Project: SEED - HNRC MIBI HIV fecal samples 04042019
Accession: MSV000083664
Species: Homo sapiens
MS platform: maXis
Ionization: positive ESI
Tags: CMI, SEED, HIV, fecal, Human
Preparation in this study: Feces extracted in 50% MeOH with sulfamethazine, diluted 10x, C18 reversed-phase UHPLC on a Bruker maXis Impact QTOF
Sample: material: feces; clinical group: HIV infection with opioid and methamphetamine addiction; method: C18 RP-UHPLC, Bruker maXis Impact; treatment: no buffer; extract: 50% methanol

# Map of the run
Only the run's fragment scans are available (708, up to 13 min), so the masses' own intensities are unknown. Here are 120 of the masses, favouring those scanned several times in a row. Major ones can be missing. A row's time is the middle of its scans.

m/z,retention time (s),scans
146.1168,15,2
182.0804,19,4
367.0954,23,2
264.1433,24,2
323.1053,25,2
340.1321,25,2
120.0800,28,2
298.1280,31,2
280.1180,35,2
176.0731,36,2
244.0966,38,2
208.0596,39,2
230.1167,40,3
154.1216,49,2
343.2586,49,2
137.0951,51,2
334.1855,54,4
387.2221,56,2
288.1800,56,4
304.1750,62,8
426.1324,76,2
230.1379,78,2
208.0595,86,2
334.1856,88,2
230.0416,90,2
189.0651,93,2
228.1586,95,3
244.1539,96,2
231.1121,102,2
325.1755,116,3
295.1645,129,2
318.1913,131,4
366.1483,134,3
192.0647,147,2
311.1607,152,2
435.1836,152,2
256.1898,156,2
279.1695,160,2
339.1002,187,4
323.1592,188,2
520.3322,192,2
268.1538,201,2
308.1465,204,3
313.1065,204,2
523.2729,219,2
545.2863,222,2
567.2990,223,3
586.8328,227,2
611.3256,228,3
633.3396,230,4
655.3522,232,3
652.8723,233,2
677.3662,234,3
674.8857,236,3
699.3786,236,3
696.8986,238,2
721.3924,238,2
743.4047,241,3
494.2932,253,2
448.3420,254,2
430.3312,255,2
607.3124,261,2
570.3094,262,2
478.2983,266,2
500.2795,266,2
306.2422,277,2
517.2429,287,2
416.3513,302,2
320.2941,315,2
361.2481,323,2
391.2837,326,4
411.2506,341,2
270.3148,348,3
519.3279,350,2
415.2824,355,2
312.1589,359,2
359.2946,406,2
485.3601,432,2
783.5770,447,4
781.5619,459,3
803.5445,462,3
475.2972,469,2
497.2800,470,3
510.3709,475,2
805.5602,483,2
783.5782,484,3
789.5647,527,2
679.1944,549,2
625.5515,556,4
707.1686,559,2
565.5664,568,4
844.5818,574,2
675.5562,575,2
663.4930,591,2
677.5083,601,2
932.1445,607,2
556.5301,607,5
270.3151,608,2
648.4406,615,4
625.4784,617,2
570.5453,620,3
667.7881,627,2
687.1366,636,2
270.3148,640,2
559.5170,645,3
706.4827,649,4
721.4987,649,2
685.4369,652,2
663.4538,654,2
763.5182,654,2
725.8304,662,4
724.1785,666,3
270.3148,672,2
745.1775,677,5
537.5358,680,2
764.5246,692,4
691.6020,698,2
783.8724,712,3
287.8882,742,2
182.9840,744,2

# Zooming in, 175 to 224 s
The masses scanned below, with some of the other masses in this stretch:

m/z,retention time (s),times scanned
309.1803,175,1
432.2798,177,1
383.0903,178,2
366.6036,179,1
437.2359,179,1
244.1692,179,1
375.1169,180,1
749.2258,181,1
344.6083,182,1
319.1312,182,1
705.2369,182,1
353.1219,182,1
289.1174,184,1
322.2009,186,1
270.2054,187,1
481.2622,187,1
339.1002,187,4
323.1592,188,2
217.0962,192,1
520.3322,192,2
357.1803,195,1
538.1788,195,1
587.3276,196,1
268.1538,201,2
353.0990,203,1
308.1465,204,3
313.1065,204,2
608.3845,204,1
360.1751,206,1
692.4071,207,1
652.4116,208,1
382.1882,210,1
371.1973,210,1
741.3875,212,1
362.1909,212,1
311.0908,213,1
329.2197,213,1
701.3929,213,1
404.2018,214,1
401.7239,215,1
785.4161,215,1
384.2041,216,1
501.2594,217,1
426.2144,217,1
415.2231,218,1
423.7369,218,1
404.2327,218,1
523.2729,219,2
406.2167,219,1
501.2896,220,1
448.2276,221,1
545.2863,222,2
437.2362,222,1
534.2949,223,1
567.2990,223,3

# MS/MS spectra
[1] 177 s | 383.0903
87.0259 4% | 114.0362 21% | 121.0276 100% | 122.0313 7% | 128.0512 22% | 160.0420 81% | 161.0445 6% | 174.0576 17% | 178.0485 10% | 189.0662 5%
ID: Ion C16H19N2O7S+, likely [M+H]+ of C16H18N2O7S; structure open. Class: Carboxylic acids and derivatives.
Annotated peaks:
- 178.0485 C9H8NO3+
- 174.0576 C7H12NO2S+
- 160.0420 C6H10NO2S+
- 128.0512 C6H10NS+
- 121.0276 C7H5O2+
- 114.0362 C5H8NS+
Structure candidates for C16H18N2O7S [M+H]+, most likely first:
- CC1(C)SC(C(NC(=O)C(=O)c2ccc(O)cc2)C(=O)O)NC1C(=O)O (in silico) 22%
- other 78%

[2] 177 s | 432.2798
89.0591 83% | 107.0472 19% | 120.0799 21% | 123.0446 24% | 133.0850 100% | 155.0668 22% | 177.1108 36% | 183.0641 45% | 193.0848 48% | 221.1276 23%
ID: Tentative composition C18H42NO10+.
Annotated peaks:
- 193.0848 C11H13O3+
- 183.0641 C9H11O4+
- 177.1108 C8H17O4+
- 133.0850 C6H13O3+
- 120.0799 C8H10N+
- 89.0591 C4H9O2+

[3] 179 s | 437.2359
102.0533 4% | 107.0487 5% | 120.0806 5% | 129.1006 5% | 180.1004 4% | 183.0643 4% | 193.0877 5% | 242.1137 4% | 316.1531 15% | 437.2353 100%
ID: By mass alone: 120.0806 C8H10N+, 107.0487 C7H7O+.

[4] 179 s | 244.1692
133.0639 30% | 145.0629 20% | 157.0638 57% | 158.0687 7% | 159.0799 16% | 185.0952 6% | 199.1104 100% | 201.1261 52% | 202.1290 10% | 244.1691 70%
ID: Ion formula C16H22NO+; adduct and structure open. Class: Morphinans.
Annotated peaks:
- 244.1691 C16H22NO+ precursor
- 201.1261 C14H17O+ (C2H5N lost)
- 199.1104 C14H15O+ (C2H7N lost)
- 185.0952 C13H13O+ (C3H9N lost)
- 159.0799 C11H11O+ (C5H11N lost)
- 157.0638 C11H9O+ (C5H13N lost)
- 133.0639 C9H9O+

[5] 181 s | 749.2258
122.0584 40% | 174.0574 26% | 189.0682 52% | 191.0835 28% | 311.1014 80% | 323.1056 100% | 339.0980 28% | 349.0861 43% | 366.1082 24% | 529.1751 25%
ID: Ion C32H41N6O11S2+, likely [M+H]+ of C32H40N6O11S2; structure open.
Annotated peaks:
- 174.0574 C7H12NO2S+
- 122.0584 C7H8NO+
Structure candidates for C32H40N6O11S2 [M+H]+, most likely first:
- CC1(C)SC(C(NC(=O)C(NC(=O)C(NC(=O)C(N)c2ccc(O)cc2)C2NC(C(=O)O)C(C)(C)S2)c2ccc(O)cc2)C(=O)O)NC1C(=O)O 35%
- CC1(C)SC(CNC(=O)C(NC(=O)C(NC(=O)C(NC(=O)O)c2ccc(O)cc2)C2NC(C(=O)O)C(C)(C)S2)c2ccc(O)cc2)NC1C(=O)O (in silico) 6%
- CC1(C)SC(CN(C(=O)O)C(=O)C(NC(=O)C(NC(=O)C(N)c2ccc(O)cc2)C2NC(C(=O)O)C(C)(C)S2)c2ccc(O)cc2)NC1C(=O)O (in silico) 3%
- other 56%

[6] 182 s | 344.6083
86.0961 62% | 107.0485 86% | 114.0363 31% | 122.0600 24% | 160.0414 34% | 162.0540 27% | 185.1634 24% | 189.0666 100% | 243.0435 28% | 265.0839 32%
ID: By mass alone: 122.0600 C7H8NO+, 86.0961 C5H12N+.

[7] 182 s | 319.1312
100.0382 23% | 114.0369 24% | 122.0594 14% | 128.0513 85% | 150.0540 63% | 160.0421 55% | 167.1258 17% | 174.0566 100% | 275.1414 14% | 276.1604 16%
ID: Neutral losses: CO2 to 275.1414. By mass alone: 100.0382 C4H6NO2+. Formula candidates: C13H23N2O5S+ 0.10.

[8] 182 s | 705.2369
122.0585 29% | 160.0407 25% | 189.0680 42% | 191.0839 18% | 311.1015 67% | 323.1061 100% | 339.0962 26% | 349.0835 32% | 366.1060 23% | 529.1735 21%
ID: Tentatively CC1(C)SC(CNC(=O)C(NC(=O)C(NC(=O)C(N)c2ccc(O)cc2)C2NC(C(=O)O)C(C)(C)S2)c2ccc(O)cc2)NC1C(=O)O or a related isomer (C31H40N6O9S2, [M+H]+). Class: Carboxylic acids and derivatives.
Annotated peaks:
- 122.0585 C7H8NO+
Structure candidates for C31H40N6O9S2 [M+H]+, most likely first:
- CC1(C)SC(CNC(=O)C(NC(=O)C(NC(=O)C(N)c2ccc(O)cc2)C2NC(C(=O)O)C(C)(C)S2)c2ccc(O)cc2)NC1C(=O)O 39%
- other 61%

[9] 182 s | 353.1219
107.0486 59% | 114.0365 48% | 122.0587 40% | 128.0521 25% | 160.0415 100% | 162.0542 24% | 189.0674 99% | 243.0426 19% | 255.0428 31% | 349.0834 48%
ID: Unknown.

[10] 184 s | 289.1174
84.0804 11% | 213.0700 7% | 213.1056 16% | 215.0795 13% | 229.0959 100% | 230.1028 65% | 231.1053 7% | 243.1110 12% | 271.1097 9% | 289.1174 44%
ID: Ion C15H17N2O4+, likely [M+H]+ of C15H16N2O4; structure open.
Annotated peaks:
- 289.1174 C15H17N2O4+ precursor
- 243.1110 C14H15N2O2+ (CH2O2 lost)
- 230.1028 C13H14N2O2+•
- 229.0959 C13H13N2O2+ (C2H4O2 lost)
- 215.0795 C12H11N2O2+ (C3H6O2 lost)
- 84.0804 C5H10N+

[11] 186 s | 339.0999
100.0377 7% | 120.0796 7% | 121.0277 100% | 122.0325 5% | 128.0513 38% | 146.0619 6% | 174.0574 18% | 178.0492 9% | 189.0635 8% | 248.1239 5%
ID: Ion C15H19N2O5S+, likely [M+H]+ of C15H18N2O5S; structure open. Class: Carboxylic acids and derivatives.
Annotated peaks:
- 178.0492 C9H8NO3+
- 174.0574 C7H12NO2S+
- 146.0619 C6H12NOS+
- 128.0513 C6H10NS+
- 121.0277 C7H5O2+
- 120.0796 C8H10N+
Structure candidates for C15H18N2O5S [M+H]+, most likely first:
- CC1(C)SC(CNC(=O)C(=O)c2ccc(O)cc2)NC1C(=O)O (in silico) 12%
- CC1(C)SC(C(C=O)NC(=O)c2ccccc2O)NC1C(=O)O (in silico) 4%
- other 84%

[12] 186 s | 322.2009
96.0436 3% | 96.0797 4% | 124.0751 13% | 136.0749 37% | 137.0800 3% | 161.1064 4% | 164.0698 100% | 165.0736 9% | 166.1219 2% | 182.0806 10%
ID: Ion formula C18H28NO4+; adduct and structure open.
Annotated peaks:
- 182.0806 C9H12NO3+
- 164.0698 C9H10NO2+
- 136.0749 C8H10NO+
- 124.0751 C7H10NO+

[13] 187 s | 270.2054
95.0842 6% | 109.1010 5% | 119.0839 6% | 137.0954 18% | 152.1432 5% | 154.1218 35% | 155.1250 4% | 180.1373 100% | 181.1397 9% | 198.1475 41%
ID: Tentative composition C15H28NO3+.
Annotated peaks:
- 198.1475 C11H20NO2+ (C4H8O lost)
- 180.1373 C11H18NO+ (C4H10O2 lost)
- 154.1218 C9H16NO+
- 152.1432 C10H18N+
- 137.0954 C9H13O+
- 119.0839 C9H11+
- 109.1010 C8H13+
- 95.0842 C7H11+

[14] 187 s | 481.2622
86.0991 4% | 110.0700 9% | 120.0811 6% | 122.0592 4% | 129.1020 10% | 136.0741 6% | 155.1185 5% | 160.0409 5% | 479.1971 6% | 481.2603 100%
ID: By mass alone: 129.1020 C6H13N2O+, 110.0700 C5H8N3+.

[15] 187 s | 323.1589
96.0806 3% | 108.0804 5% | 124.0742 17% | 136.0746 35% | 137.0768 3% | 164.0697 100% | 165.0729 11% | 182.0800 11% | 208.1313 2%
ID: Ion formula C16H23N2O5+; adduct and structure open.
Annotated peaks:
- 182.0800 C9H12NO3+
- 164.0697 C9H10NO2+
- 136.0746 C8H10NO+
- 124.0742 C7H10NO+
- 108.0804 C7H10N+

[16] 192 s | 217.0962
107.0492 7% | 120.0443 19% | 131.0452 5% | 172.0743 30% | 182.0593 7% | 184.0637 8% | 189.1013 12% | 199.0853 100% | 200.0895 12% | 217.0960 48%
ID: Ion C12H13N2O2+, likely [M+H]+ of C12H12N2O2; structure open.
Annotated peaks:
- 217.0960 C12H13N2O2+ precursor
- 199.0853 C12H11N2O+ (H2O lost)
- 189.1013 C11H13N2O+ (CO lost)
- 182.0593 C12H8NO+ (H2O + NH3 lost)
- 172.0743 C11H10NO+ (CH3NO lost)
- 120.0443 C7H6NO+ (C5H7NO lost)
- 107.0492 C7H7O+
Structure candidates for C12H12N2O2 [M+H]+, most likely first:
- 2-[(E)-hydroxyiminomethyl]-5,7-dimethylquinolin-8-ol, Cc1cc(C)c2ccc(C=NO)nc2c1O 14%
- O=C1c2ccccc2NC2C=CCC2N1O 9%
- spiro[1H-indole-2,3'-piperidine]-2',3-dione, O=C1NCCCC12Nc1ccccc1C2=O 6%
- other 71%

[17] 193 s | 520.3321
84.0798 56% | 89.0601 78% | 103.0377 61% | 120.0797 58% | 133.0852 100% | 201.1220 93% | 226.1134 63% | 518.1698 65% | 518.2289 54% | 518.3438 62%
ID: Ion formula C22H50NO12+; adduct and structure open. This scan alone may not settle the call.

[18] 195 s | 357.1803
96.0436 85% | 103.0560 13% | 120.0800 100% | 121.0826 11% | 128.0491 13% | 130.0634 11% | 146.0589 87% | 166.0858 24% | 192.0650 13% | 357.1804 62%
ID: Ion C20H25N2O4+, likely [M+H]+ of C20H24N2O4; structure open. Class: Carboxylic acids and derivatives.
Annotated peaks:
- 357.1804 C20H25N2O4+ precursor
- 192.0650 C10H10NO3+
- 166.0858 C9H12NO2+
- 146.0589 C9H8NO+
- 130.0634 C9H8N+
- 128.0491 C9H6N+
- 120.0800 C8H10N+
- 96.0436 C5H6NO+

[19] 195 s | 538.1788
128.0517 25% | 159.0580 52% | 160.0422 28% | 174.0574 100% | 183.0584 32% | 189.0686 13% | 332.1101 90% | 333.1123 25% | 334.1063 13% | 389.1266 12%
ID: Ion C23H32N5O6S2+, likely [M+H]+ of C23H31N5O6S2; structure open.
Annotated peaks:
- 183.0584 C8H11N2OS+
- 174.0574 C7H12NO2S+
- 160.0422 C6H10NO2S+
- 159.0580 C6H11N2OS+
- 128.0517 C6H10NS+
Structure candidates for C23H31N5O6S2 [M+H]+, most likely first:
- CC1(C)SC(CNC(=O)C2N3C(=O)C(NC(=O)C(N)c4ccc(O)cc4)C3SC2(C)C)NC1C(=O)O (in silico) 23%
- other 77%

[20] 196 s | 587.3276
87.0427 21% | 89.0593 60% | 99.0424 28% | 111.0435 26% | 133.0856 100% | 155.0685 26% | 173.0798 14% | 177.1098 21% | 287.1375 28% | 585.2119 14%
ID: Tentative composition C26H51O14+. This ion alone may not settle the call.
Annotated peaks:
- 173.0798 C8H13O4+
- 155.0685 C8H11O3+
- 133.0856 C6H13O3+
- 111.0435 C6H7O2+
- 89.0593 C4H9O2+
- 87.0427 C4H7O2+

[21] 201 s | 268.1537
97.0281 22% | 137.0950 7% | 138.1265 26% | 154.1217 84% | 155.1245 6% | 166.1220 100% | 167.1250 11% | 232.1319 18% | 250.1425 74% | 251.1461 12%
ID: Ion formula C14H22NO4+; adduct and structure open.
Annotated peaks:
- 250.1425 C14H20NO3+ (H2O lost)
- 232.1319 C14H18NO2+ (2 H2O lost)
- 166.1220 C10H16NO+
- 154.1217 C9H16NO+
- 138.1265 C9H16N+
- 137.0950 C9H13O+
- 97.0281 C5H5O2+

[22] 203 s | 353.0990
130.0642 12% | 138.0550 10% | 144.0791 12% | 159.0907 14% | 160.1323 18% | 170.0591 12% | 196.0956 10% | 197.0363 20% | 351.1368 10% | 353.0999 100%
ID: By mass alone: 159.0907 C10H11N2+, 144.0791 C10H10N+, 138.0550 C7H8NO2+, 130.0642 C9H8N+. Formula candidates: C16H21N2O3S2+ 0.11.

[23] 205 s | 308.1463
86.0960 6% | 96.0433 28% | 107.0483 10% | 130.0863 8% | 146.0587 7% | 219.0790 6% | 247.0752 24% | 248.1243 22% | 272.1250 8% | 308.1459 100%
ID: Tentative composition C14H23NNaO5+.
Annotated peaks:
- 308.1459 C14H23NNaO5+ precursor
- 248.1243 C12H19NNaO3+ (C2H4O2 lost)
- 146.0587 C9H8NO+
- 130.0863 C6H12NO2+
- 107.0483 C7H7O+
- 96.0433 C5H6NO+
- 86.0960 C5H12N+

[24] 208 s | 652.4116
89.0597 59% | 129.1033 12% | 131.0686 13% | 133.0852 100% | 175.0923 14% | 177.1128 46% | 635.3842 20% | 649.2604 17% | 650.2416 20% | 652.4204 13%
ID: Ion formula C28H62NO15+; adduct and structure open. Class: Organooxygen compounds.
Annotated peaks:
- 635.3842 C28H59O15+ (NH3 lost)
- 177.1128 C11H15NO+•
- 133.0852 C6H13O3+
- 131.0686 C6H11O3+
- 89.0597 C4H9O2+

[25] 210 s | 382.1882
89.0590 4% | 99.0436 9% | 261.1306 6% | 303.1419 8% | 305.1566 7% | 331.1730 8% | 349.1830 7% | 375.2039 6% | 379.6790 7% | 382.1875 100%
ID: By mass alone: 89.0590 C4H9O2+.

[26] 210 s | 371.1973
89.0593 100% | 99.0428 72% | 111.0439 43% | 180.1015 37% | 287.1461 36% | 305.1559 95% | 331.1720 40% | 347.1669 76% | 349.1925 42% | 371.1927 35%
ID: By mass alone: 111.0439 C6H7O2+, 89.0593 C4H9O2+.

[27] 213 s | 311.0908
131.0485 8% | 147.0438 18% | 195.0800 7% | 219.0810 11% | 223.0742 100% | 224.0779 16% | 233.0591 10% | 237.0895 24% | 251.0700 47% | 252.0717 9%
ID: Ion formula C18H15O5+; adduct and structure open.
Annotated peaks:
- 251.0700 C16H11O3+ (C2H4O2 lost)
- 237.0895 C16H13O2+ (C2H2O3 lost)
- 233.0591 C16H9O2+ (C2H6O3 lost)
- 223.0742 C15H11O2+ (C3H4O3 lost)
- 195.0800 C14H11O+
- 147.0438 C9H7O2+
- 131.0485 C9H7O+

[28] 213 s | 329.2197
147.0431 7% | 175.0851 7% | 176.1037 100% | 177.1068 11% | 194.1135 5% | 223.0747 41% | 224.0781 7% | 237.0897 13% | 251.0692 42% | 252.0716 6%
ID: Ion formula C18H30N2NaO2+; adduct and structure open. Some main peaks are unassigned, so the spectrum may be mixed.

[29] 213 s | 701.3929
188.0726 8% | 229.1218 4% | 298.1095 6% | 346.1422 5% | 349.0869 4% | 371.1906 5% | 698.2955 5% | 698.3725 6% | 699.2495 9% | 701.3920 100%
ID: Ion formula C30H62NaO16+; adduct and structure open. This ion alone may not settle the call.

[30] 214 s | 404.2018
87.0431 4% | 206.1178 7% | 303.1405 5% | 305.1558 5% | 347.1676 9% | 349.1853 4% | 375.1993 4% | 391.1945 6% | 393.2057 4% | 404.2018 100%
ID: By mass alone: 87.0431 C4H7O2+.

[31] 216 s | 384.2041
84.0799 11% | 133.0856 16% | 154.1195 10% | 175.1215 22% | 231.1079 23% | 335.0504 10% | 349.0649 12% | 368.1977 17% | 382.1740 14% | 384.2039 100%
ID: Tentative composition C23H27N3NaO+. This scan alone may not settle the call.

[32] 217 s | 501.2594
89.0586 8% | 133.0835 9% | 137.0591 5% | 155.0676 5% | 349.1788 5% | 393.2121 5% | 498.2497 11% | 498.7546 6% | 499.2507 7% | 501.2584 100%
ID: By mass alone: 89.0586 C4H9O2+.

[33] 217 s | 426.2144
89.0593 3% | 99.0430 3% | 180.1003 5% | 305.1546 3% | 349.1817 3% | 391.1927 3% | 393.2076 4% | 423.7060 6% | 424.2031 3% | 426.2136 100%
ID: Tentative composition C22H28N5O4+. This scan alone may not settle the call.

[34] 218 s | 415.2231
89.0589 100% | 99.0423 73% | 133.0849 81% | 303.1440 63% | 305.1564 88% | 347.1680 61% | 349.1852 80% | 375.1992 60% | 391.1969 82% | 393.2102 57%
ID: Tentative composition C23H31N2O5+. This scan alone may not settle the call.

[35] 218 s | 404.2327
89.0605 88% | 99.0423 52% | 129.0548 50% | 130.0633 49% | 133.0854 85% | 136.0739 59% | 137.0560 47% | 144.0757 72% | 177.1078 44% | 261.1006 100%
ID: Tentative composition C25H30N3O2+.

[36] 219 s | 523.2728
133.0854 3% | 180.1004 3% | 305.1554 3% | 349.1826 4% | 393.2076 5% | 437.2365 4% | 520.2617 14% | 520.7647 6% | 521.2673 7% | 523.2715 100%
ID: By mass alone: 133.0854 C6H13O3+.

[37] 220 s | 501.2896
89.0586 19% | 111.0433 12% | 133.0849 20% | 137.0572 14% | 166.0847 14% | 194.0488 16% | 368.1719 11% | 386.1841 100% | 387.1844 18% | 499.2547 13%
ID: By mass alone: 89.0586 C4H9O2+.

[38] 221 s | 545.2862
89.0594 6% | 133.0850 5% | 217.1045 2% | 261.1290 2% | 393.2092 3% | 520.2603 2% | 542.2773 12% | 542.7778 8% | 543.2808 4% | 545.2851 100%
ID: By mass alone: 89.0594 C4H9O2+.

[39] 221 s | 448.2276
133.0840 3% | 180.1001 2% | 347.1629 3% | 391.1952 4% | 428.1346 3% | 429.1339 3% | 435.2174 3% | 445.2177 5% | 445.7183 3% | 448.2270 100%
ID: Not annotated.

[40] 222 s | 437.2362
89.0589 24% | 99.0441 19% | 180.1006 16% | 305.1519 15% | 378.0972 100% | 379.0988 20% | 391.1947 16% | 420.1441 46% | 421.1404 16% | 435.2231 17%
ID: By mass alone: 99.0441 C5H7O2+, 89.0589 C4H9O2+.

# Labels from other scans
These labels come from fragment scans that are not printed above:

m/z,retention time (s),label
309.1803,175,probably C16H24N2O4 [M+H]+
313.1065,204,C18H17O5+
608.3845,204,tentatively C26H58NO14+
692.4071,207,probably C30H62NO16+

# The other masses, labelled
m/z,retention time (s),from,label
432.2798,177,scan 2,tentatively C18H42NO10+
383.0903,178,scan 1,probably C16H18N2O7S [M+H]+
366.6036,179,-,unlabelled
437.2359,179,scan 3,unlabelled
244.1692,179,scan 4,C16H22NO+
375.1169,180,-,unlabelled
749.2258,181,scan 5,probably C32H40N6O11S2 [M+H]+
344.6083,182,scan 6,unlabelled
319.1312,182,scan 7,unlabelled
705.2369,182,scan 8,"tentatively CC1(C)SC(CNC(=O)C(NC(=O)C(NC(=O)C(N)c2ccc(O)cc2)C2NC(C(=O)O)C(C)(C)S2)c2ccc(O)cc2)NC1C(=O)O or an isomer, C31H40N6O9S2 [M+H]+"
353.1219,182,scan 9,unlabelled
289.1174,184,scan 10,probably C15H16N2O4 [M+H]+
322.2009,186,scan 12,C18H28NO4+
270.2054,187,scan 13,tentatively C15H28NO3+
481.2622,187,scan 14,unlabelled
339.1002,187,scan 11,probably C15H18N2O5S [M+H]+
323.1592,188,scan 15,C16H23N2O5+
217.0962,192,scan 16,probably C12H12N2O2 [M+H]+
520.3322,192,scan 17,probably C22H50NO12+
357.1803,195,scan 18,probably C20H24N2O4 [M+H]+
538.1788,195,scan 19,probably C23H31N5O6S2 [M+H]+
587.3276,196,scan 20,tentatively C26H51O14+
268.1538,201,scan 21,C14H22NO4+
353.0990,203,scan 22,unlabelled
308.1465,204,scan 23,tentatively C14H23NNaO5+
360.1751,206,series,"probably a PEG-type polymer or detergent, one of a series 44.026 Da apart in neutral mass"
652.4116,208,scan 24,C28H62NO15+
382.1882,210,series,"probably a PEG-type polymer or detergent, one of a series 44.026 Da apart in neutral mass"
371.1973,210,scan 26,unlabelled
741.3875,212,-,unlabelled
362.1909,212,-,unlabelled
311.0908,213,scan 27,C18H15O5+
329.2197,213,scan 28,probably C18H30N2NaO2+ (the spectrum may be mixed)
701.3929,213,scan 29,probably C30H62NaO16+
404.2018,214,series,"probably a PEG-type polymer or detergent, one of a series 44.026 Da apart in neutral mass"
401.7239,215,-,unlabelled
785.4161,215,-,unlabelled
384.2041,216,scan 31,tentatively C23H27N3NaO+
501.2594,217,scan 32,unlabelled
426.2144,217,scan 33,tentatively C22H28N5O4+
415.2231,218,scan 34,tentatively C23H31N2O5+
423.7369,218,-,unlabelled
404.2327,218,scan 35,tentatively C25H30N3O2+
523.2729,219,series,"probably a PEG-type polymer or detergent, one of a series 44.026 Da apart in neutral mass"
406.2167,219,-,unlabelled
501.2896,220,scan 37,unlabelled
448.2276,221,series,"probably a PEG-type polymer or detergent, one of a series 44.026 Da apart in neutral mass"
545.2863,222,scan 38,unlabelled
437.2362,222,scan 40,unlabelled
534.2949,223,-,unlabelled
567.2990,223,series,"probably a PEG-type polymer or detergent, one of a series 44.026 Da apart in neutral mass"